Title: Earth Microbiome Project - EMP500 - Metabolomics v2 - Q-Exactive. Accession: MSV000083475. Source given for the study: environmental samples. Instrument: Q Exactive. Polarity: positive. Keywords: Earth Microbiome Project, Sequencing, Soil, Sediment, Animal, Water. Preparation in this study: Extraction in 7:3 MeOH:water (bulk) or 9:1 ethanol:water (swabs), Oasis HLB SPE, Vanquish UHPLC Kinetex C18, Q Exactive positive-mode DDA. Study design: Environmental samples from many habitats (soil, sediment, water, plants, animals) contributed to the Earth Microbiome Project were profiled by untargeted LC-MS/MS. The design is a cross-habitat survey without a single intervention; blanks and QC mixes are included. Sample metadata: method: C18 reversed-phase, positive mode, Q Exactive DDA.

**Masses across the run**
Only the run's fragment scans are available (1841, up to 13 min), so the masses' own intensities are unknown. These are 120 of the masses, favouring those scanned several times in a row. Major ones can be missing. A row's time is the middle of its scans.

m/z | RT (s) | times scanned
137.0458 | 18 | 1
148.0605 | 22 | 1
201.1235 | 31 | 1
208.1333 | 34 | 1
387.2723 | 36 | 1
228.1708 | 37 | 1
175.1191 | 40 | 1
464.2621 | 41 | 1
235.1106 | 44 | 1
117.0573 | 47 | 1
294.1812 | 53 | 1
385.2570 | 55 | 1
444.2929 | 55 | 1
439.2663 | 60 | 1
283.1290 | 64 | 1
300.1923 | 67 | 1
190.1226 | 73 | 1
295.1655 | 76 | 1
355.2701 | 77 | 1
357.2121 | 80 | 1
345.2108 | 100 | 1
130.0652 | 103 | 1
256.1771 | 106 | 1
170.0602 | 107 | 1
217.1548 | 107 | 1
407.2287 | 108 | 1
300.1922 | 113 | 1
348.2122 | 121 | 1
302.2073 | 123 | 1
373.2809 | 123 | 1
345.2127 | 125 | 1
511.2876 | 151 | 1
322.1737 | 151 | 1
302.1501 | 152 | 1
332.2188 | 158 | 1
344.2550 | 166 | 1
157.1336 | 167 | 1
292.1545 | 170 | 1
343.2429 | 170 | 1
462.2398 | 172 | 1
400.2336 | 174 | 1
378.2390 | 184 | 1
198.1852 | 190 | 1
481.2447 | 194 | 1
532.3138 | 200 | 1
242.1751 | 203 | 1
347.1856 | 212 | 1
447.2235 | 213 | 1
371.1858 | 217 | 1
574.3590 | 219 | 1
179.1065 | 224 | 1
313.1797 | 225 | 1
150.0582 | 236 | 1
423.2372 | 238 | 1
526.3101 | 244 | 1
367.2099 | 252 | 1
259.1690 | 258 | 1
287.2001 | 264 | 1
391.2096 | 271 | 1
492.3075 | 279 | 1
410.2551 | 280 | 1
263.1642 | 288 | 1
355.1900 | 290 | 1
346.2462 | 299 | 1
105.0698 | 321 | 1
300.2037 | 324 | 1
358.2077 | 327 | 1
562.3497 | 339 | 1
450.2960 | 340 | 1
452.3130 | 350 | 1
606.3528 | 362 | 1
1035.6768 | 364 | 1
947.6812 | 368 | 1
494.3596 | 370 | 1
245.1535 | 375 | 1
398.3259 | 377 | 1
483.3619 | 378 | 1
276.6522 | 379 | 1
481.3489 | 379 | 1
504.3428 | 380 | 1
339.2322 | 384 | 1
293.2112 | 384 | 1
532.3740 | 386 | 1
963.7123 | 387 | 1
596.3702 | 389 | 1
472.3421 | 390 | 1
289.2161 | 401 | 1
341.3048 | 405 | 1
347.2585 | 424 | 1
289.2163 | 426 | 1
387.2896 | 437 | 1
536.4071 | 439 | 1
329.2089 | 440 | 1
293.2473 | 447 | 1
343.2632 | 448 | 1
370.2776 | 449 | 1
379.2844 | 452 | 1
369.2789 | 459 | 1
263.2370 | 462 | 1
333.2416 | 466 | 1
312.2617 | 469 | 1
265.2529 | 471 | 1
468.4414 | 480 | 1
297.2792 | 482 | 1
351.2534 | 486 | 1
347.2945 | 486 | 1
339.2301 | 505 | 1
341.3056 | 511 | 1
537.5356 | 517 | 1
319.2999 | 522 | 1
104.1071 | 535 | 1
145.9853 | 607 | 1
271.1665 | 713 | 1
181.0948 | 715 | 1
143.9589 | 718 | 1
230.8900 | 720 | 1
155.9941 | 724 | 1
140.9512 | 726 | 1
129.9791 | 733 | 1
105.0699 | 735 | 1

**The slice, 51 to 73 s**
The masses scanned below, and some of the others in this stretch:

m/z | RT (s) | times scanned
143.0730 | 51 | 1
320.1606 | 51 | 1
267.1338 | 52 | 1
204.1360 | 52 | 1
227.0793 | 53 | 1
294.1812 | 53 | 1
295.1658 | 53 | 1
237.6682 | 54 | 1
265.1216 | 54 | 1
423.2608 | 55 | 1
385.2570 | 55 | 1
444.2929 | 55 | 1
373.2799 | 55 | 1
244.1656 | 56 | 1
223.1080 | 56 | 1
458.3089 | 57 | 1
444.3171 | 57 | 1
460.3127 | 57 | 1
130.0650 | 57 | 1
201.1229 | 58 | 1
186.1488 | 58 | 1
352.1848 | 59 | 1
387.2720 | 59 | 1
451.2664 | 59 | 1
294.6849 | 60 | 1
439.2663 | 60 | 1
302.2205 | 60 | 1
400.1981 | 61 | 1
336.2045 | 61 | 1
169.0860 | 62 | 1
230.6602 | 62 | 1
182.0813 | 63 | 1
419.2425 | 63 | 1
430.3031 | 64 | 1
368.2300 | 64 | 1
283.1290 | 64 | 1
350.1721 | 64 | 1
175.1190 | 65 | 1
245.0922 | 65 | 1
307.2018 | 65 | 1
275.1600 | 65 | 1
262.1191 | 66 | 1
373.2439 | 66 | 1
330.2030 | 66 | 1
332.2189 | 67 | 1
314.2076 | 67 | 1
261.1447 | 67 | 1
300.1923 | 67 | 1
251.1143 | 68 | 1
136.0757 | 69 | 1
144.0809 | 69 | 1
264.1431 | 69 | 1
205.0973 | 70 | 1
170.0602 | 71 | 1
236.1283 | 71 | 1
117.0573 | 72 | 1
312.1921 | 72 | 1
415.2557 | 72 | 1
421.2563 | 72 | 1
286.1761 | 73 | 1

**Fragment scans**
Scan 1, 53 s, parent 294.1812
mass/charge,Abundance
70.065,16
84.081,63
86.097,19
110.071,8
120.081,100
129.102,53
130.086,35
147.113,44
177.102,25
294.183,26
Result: Fragments: 177.102 C10H13N2O+, 147.113 C6H15N2O2+, 130.086 C6H12NO2+, 129.102 C6H13N2O+, 120.081 C8H10N+, 84.081 C5H10N+. [M+H]+ of C15H23N3O3; a weak lead is phenylalanyllysine, NCCCCC(NC(=O)C(N)Cc1ccccc1)C(=O)O or something close to it. Estimated probability 0.52.
Possible structures for C15H23N3O3 [M+H]+ (probability):
phenylalanyllysine, NCCCCC(NC(=O)C(N)Cc1ccccc1)C(=O)O: 41%
none of these: 59%

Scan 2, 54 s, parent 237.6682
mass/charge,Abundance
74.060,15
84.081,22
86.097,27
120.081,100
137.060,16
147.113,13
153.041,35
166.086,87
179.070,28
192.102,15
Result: No confident match or formula.

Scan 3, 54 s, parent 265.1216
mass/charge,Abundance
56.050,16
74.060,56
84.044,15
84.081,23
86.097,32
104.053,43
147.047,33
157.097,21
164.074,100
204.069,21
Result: Fragments: 164.074 C6H14NO2S+, 104.053 C4H10NS+, 74.060 C3H8NO+. Level 3: related to the [M+H]+ ion of Thr-Met, CSCCC(NC(=O)C(N)C(C)O)C(=O)O, with +CH2 (+14.0157 Da). Likely C10H20N2O4S, observed as [M+H]+. Reads as one more CH2 (methylated form or homolog). The formula is firmer than the structure.

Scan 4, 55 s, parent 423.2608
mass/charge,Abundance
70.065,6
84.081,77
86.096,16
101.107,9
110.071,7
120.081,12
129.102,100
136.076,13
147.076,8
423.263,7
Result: Assigned ions: 129.102 C6H13N2O+, 86.096 C5H12N+, 84.081 C5H10N+. [M+H]+ of C21H34N4O5; a weak lead is Lys-Leu-Tyr, CC(C)CC(NC(=O)C(N)CCCCN)C(=O)NC(Cc1ccc(O)cc1)C(=O)O or something close to it. Estimated probability 0.52.
Possible structures for C21H34N4O5 [M+H]+ (probability):
Lys-Leu-Tyr, CC(C)CC(NC(=O)C(N)CCCCN)C(=O)NC(Cc1ccc(O)cc1)C(=O)O: 24%
Lys-Ile-Tyr, CCC(C)C(NC(=O)C(N)CCCCN)C(=O)NC(Cc1ccc(O)cc1)C(=O)O: 13%
Leu-Lys-Tyr, CC(C)CC(N)C(=O)NC(CCCCN)C(=O)NC(Cc1ccc(O)cc1)C(=O)O: 11%
none of these: 52%

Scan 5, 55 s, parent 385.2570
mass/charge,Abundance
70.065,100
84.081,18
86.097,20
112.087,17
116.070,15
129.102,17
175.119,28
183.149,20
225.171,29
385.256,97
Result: Peaks explained: 225.171 C11H21N4O+, 175.119 C6H15N4O2+, 70.065 C4H8N+. C17H33N6O4+; most likely C17H32N6O4 as [M+H]+. No structure assigned. Estimated probability 0.87.

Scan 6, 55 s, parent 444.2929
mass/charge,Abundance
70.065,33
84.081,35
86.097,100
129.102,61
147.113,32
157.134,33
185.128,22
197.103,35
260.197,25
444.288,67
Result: Small ions: 157.134 C8H17N2O+, 129.102 C6H13N2O+, 86.097 C5H12N+, 84.081 C5H10N+, 70.065 C4H8N+. Commonly read as 86.097 (leucine or isoleucine immonium), 84.081 (lysine or pipecolate immonium), 70.065 (proline immonium), though other structures fit.

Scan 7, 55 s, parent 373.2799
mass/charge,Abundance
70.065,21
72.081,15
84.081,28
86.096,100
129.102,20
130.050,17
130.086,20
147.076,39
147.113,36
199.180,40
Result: Diagnostic: 86.096 leucine/isoleucine immonium. Tentative: isoleucylisoleucyllysine (C18H36N4O4, [M+H]+), CC(CC)C(N)C(=O)NC(C(=O)NC(CCCCN)C(=O)O)C(C)CC, or a close isomer.

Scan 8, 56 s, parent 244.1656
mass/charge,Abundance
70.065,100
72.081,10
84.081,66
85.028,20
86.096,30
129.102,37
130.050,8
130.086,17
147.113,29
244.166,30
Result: Assigned product ions: 129.102 C6H13N2O+, 84.081 C5H10N+, 70.065 C4H8N+. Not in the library, but it fragments like isoleucyl-lysine (CCC(C)C(N)C(=O)NC(CCCCN)C(=O)O) offset by -16.0313 = -CH4. Likely C11H21N3O3, observed as [M+H]+. The scaffold is a hypothesis.

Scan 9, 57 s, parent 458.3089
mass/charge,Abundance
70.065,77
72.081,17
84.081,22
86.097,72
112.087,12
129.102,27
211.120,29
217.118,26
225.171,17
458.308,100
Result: Assigned ions: 211.120 C9H15N4O2+, 129.102 C6H13N2O+, 86.097 C5H12N+, 70.065 C4H8N+. C20H40N7O5+; most likely C20H39N7O5 as [M+H]+. No structure assigned. Estimated probability 0.90. Likely class: Polypeptides.

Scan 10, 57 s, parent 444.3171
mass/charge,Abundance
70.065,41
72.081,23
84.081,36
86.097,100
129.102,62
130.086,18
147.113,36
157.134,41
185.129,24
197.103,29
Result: Fragment formulas: 157.134 C8H17N2O+, 129.102 C6H13N2O+, 86.097 C5H12N+, 70.065 C4H8N+. C21H42N5O5+; most likely C21H41N5O5 as [M+H]+. No structure assigned. Estimated probability 0.95. Likely class: Polypeptides.

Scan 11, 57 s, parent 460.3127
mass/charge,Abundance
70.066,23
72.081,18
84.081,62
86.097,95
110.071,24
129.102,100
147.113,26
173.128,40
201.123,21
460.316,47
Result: Fragment formulas: 173.128 C8H17N2O2+, 129.102 C6H13N2O+, 86.097 C5H12N+, 84.081 C5H10N+. C21H42N5O6+; most likely C21H41N5O6 as [M+H]+. No structure assigned. Estimated probability 0.97. Likely class: Polypeptides.

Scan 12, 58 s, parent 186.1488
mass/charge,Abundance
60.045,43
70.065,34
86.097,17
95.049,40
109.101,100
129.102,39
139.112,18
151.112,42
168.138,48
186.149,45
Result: Fragments: 168.138 C10H18NO+, 151.112 C10H15O+, 109.101 C8H13+, 60.045 C2H6NO+. Composition C10H20NO2+; not identified further. Estimated probability 1.00.

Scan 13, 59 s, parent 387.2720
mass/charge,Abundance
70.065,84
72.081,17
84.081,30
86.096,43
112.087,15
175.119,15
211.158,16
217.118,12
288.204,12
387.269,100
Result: Fragment formulas: 86.096 C5H12N+, 84.081 C5H10N+, 70.065 C4H8N+. C17H35N6O4+; most likely C17H34N6O4 as [M+H]+. No structure assigned. Estimated probability 0.95.

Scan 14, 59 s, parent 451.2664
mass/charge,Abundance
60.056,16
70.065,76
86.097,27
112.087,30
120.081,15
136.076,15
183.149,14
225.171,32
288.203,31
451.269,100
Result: Candidate ion formulas, none certain: C21H35N6O5+, score 0.63. Top candidate: [M+H]+ of C21H34N6O5. If C21H35N6O5+: assigned ions: 225.171 C11H21N4O+, 70.065 C4H8N+.

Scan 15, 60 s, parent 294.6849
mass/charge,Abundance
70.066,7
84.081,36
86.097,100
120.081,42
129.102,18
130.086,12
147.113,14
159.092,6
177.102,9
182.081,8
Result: Small ions: 86.097 C5H12N+, 84.081 C5H10N+, 70.066 C4H8N+. Commonly read as 86.097 (leucine or isoleucine immonium), 84.081 (lysine or pipecolate immonium), though other structures fit.

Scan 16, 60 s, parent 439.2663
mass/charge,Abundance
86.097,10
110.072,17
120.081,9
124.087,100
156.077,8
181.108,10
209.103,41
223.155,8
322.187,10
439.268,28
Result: Fragments: 209.103 C9H13N4O2+, 181.108 C8H13N4O+, 124.087 C6H10N3+, 110.072 C5H8N3+. C20H35N6O5+; most likely C20H34N6O5 as [M+H]+. No structure assigned. Estimated probability 0.95.

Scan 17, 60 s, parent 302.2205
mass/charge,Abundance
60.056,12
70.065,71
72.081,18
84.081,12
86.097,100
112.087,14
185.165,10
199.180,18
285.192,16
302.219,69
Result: Assigned ions: 199.180 C11H23N2O+, 86.097 C5H12N+, 72.081 C4H10N+, 70.065 C4H8N+. C13H28N5O3+; most likely C13H27N5O3 as [M+H]+. No structure assigned. Estimated probability 0.96.

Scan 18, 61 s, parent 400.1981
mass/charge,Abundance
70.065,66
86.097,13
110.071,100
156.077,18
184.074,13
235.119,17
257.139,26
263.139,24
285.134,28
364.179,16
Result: Assigned ions: 285.134 C15H17N4O2+, 257.139 C14H17N4O+, 110.071 C5H8N3+, 70.065 C4H8N+. [M+H]+ of C20H25N5O4; a weak lead is NC(Cc1cnc[nH]1)C(=O)NC(Cc1ccccc1)C(=O)N1CCCC1C(=O)O or something close to it. Estimated probability 0.52.
Possible structures for C20H25N5O4 [M+H]+ (probability):
NC(Cc1cnc[nH]1)C(=O)NC(Cc1ccccc1)C(=O)N1CCCC1C(=O)O: 40%
none of these: 60%

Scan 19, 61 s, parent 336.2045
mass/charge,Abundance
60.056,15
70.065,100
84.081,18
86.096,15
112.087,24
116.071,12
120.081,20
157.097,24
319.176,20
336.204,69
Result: Candidate ion formulas, none certain: C16H26N5O3+, score 0.57; C19H27N3NaO+, score 0.10. Top candidate: [M+H]+ of C16H25N5O3. If C16H26N5O3+: peaks explained: 157.097 C7H13N2O2+, 120.081 C8H10N+, 112.087 C5H10N3+, 70.065 C4H8N+.

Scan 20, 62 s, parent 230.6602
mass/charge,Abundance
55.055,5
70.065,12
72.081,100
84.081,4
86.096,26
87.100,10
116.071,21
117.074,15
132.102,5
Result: Unknown.

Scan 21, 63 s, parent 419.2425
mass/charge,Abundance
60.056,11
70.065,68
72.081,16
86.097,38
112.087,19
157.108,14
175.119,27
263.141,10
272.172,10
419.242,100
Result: Assigned ions: 175.119 C6H15N4O2+, 86.097 C5H12N+, 70.065 C4H8N+. C20H31N6O4+; most likely C20H30N6O4 as [M+H]+. No structure assigned. Estimated probability 0.88.
Possible structures for C20H30N6O4 [M+H]+ (probability):
Pro-Arg-Phe, NC(N)=NCCCC(NC(=O)C1CCCN1)C(=O)NC(Cc1ccccc1)C(=O)O: 19%
none of these: 81%

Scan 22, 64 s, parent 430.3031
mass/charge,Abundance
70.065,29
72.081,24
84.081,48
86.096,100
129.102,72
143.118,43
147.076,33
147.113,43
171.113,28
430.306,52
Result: Small ions: 147.113 C6H15N2O2+, 143.118 C7H15N2O+, 129.102 C6H13N2O+, 86.096 C5H12N+, 84.081 C5H10N+. Commonly read as 86.096 (leucine or isoleucine immonium), 84.081 (lysine or pipecolate immonium), though other structures fit. Candidate ion formulas, none certain: C20H40N5O5+, score 0.18.

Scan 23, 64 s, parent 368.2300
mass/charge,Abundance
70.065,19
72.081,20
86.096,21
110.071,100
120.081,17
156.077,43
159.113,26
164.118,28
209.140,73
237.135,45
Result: Fragment formulas: 237.135 C11H17N4O2+, 209.140 C10H17N4O+, 110.071 C5H8N3+. [M+H]+ of C17H29N5O4; a weak lead is CC(C)CC(N)C(=O)NC(Cc1cnc[nH]1)C(=O)NC(C(=O)O)C(C)C or something close to it. Estimated probability 0.51.

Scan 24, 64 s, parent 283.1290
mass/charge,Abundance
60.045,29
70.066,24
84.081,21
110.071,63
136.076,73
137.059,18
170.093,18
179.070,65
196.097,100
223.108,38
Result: Peaks explained: 196.097 C10H14NO3+, 179.070 C10H11O3+, 136.076 C8H10NO+. Level 3: related to the [M+H]+ ion of Ser-Tyr, NC(CO)C(=O)NC(Cc1ccc(O)cc1)C(=O)O, with +CH2 (+14.0157 Da). So [M+H]+ of C13H18N2O5. Treat the relationship as a lead only.

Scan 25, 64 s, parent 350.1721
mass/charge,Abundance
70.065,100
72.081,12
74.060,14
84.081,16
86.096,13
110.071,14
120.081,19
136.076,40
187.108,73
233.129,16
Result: Fragment formulas: 187.108 C8H15N2O3+, 136.076 C8H10NO+, 120.081 C8H10N+, 70.065 C4H8N+. [M+H]+ of C17H23N3O5; a weak lead is Tyr-Pro-Ala, CC(NC(=O)C1CCCN1C(=O)C(N)Cc1ccc(O)cc1)C(=O)O or something close to it. Estimated probability 0.59.

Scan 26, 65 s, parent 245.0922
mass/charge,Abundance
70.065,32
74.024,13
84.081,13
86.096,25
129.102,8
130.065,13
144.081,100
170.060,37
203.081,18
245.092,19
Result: Precursor loses C2H2O to 203.081, C2H5NO2 to 170.060. Candidate ion formulas, none certain: C13H13N2O3+, score 0.75. Top candidate: [M+H]+ of C13H12N2O3. If C13H13N2O3+: fragments: 170.060 C11H8NO+, 144.081 C10H10N+.

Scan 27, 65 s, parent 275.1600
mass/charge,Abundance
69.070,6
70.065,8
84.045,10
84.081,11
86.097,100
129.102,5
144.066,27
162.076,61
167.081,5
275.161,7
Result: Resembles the [M+H]+ spectrum of Leu-Glu (CC(C)CC(N)C(=O)NC(CCC(=O)O)C(=O)O, m/z 261.1445); the precursor differs by +CH2. Ion C12H23N2O5+, neutral C12H22N2O5. Most simply one more CH2 (methylated form or homolog), position undetermined. Treat the relationship as a lead only.

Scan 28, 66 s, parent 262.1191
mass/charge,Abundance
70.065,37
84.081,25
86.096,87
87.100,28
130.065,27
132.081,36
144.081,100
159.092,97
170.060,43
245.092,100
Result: Precursor loses NH3 to 245.092. Fragment formulas: 245.092 C13H13N2O3+, 144.081 C10H10N+. [M+H]+ of C13H15N3O3; probably Trp-gly, NC(Cc1c[nH]c2ccccc12)C(=O)NCC(=O)O or a near isomer. Estimated probability 0.76.

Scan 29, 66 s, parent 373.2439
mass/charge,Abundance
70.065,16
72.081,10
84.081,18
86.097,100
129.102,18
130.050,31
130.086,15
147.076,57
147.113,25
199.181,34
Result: Fragments: 199.181 C11H23N2O+, 147.113 C6H15N2O2+, 147.076 C5H11N2O3+, 130.050 C5H8NO3+, 129.102 C6H13N2O+, 86.097 C5H12N+. C17H33N4O5+; most likely C17H32N4O5 as [M+H]+. No structure assigned. Estimated probability 0.95.

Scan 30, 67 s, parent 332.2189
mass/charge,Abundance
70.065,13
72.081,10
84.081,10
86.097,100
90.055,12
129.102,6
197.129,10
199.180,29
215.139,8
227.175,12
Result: Assigned product ions: 227.175 C12H23N2O2+, 199.180 C11H23N2O+, 86.097 C5H12N+, 70.065 C4H8N+. C15H30N3O5+; most likely C15H29N3O5 as [M+H]+. No structure assigned. Estimated probability 0.95. Likely class: Polypeptides.
Possible structures for C15H29N3O5 [M+H]+ (probability):
Ile-Ile-Ser, CCC(C)C(N)C(=O)NC(C(=O)NC(CO)C(=O)O)C(C)CC: 9%
Ile-Leu-Ser, CCC(C)C(N)C(=O)NC(CC(C)C)C(=O)NC(CO)C(=O)O: 8%
Leu-Ile-Ser, CCC(C)C(NC(=O)C(N)CC(C)C)C(=O)NC(CO)C(=O)O: 7%
Leu-Leu-Ser, CC(C)CC(N)C(=O)NC(CC(C)C)C(=O)NC(CO)C(=O)O: 5%
none of these: 71%

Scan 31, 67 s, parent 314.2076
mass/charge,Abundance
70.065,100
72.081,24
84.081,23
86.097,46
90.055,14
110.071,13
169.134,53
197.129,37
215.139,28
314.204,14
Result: Appears at about the same time as scan 30, and the two masses fit one molecule, C15H29N3O5, as [M+H]+ there and [M+H-H2O]+ here. Without that clue: Peaks explained: 169.134 C9H17N2O+, 70.065 C4H8N+. [M+H]+ of C15H27N3O4; a weak lead is Pro-Val-Val, CC(C)C(NC(=O)C(NC(=O)C1CCCN1)C(C)C)C(=O)O or something close to it. Estimated probability 0.60.

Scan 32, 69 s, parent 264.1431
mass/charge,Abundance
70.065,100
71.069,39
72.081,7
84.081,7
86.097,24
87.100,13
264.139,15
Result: Ion formula probably C14H19N2O3+. The selected precursor is its M+1 isotope peak. Estimated probability 0.75.

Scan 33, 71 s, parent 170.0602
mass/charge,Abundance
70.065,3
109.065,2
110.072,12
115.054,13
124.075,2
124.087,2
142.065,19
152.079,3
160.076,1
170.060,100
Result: Composition C11H8NO+; not identified further. Possibly formed in the source. Estimated probability 1.00.

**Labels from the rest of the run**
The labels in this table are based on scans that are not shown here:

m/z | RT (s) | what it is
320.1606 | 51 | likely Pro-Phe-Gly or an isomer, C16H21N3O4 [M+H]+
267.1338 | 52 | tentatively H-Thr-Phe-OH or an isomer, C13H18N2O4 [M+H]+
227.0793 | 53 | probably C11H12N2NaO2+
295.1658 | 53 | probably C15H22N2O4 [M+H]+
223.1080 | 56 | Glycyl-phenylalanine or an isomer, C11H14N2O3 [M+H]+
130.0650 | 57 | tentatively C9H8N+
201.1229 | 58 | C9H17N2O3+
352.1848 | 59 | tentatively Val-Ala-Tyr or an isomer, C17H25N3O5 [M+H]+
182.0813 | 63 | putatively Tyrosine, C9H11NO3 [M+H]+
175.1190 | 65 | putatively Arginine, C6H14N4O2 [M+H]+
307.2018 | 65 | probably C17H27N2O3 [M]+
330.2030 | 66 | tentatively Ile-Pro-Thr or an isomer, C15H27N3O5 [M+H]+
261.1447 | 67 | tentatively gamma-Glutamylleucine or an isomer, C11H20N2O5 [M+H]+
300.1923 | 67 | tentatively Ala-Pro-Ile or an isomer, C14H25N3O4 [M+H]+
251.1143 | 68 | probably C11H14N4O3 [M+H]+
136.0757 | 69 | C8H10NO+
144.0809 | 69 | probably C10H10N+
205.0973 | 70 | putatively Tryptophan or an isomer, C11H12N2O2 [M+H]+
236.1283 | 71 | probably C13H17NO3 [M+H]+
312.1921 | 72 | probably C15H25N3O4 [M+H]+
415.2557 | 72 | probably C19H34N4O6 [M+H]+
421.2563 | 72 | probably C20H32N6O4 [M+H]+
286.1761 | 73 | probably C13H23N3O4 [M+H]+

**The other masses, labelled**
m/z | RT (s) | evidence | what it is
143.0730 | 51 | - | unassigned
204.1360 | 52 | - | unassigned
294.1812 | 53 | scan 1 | tentatively phenylalanyllysine or an isomer, C15H23N3O3 [M+H]+
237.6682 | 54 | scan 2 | unassigned
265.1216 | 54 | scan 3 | probably C10H20N2O4S [M+H]+
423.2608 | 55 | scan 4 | tentatively Lys-Leu-Tyr or an isomer, C21H34N4O5 [M+H]+
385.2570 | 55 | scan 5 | probably C17H32N6O4 [M+H]+
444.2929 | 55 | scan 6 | unassigned
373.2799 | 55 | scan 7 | tentatively isoleucylisoleucyllysine or an isomer, C18H36N4O4 [M+H]+
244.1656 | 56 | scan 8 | probably C11H21N3O3 [M+H]+
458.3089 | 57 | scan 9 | probably C20H39N7O5 [M+H]+
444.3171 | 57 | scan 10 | probably C21H41N5O5 [M+H]+
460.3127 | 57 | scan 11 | probably C21H41N5O6 [M+H]+
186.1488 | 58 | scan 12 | C10H20NO2+
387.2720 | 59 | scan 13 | probably C17H34N6O4 [M+H]+
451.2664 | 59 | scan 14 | unassigned
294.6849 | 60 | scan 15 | unassigned
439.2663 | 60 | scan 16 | probably C20H34N6O5 [M+H]+
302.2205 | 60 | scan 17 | probably C13H27N5O3 [M+H]+
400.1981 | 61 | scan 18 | tentatively NC(Cc1cnc[nH]1)C(=O)NC(Cc1ccccc1)C(=O)N1CCCC1C(=O)O or an isomer, C20H25N5O4 [M+H]+
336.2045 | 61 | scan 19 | unassigned
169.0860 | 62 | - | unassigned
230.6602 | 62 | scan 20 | unassigned
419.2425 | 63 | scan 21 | probably C20H30N6O4 [M+H]+
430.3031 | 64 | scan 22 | unassigned
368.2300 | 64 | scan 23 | tentatively CC(C)CC(N)C(=O)NC(Cc1cnc[nH]1)C(=O)NC(C(=O)O)C(C)C or an isomer, C17H29N5O4 [M+H]+
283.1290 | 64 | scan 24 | probably C13H18N2O5 [M+H]+
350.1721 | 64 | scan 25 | tentatively Tyr-Pro-Ala or an isomer, C17H23N3O5 [M+H]+
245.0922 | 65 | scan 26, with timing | probably [M+H-NH3]+ of the molecule that gives 262.1191 (likely Trp-gly or an isomer)
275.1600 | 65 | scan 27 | probably C12H22N2O5 [M+H]+
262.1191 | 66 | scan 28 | likely Trp-gly or an isomer, C13H15N3O3 [M+H]+
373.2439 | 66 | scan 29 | probably C17H32N4O5 [M+H]+
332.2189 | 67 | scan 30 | probably C15H29N3O5 [M+H]+
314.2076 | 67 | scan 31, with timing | tentatively Pro-Val-Val or an isomer, C15H27N3O4 [M+H]+, though it may just be [M+H-H2O]+ of the molecule that gives 332.2189 (C15H29N3O5)
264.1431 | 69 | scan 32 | perhaps an isotope peak of C14H19N2O3+
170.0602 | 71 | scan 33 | C11H8NO+
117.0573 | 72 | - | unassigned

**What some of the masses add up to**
- At 66 s, 2 masses probably come from one molecule, likely Trp-gly or an isomer (C13H15N3O3): 262.1191 [M+H]+ and 245.0922 [M+H-NH3]+.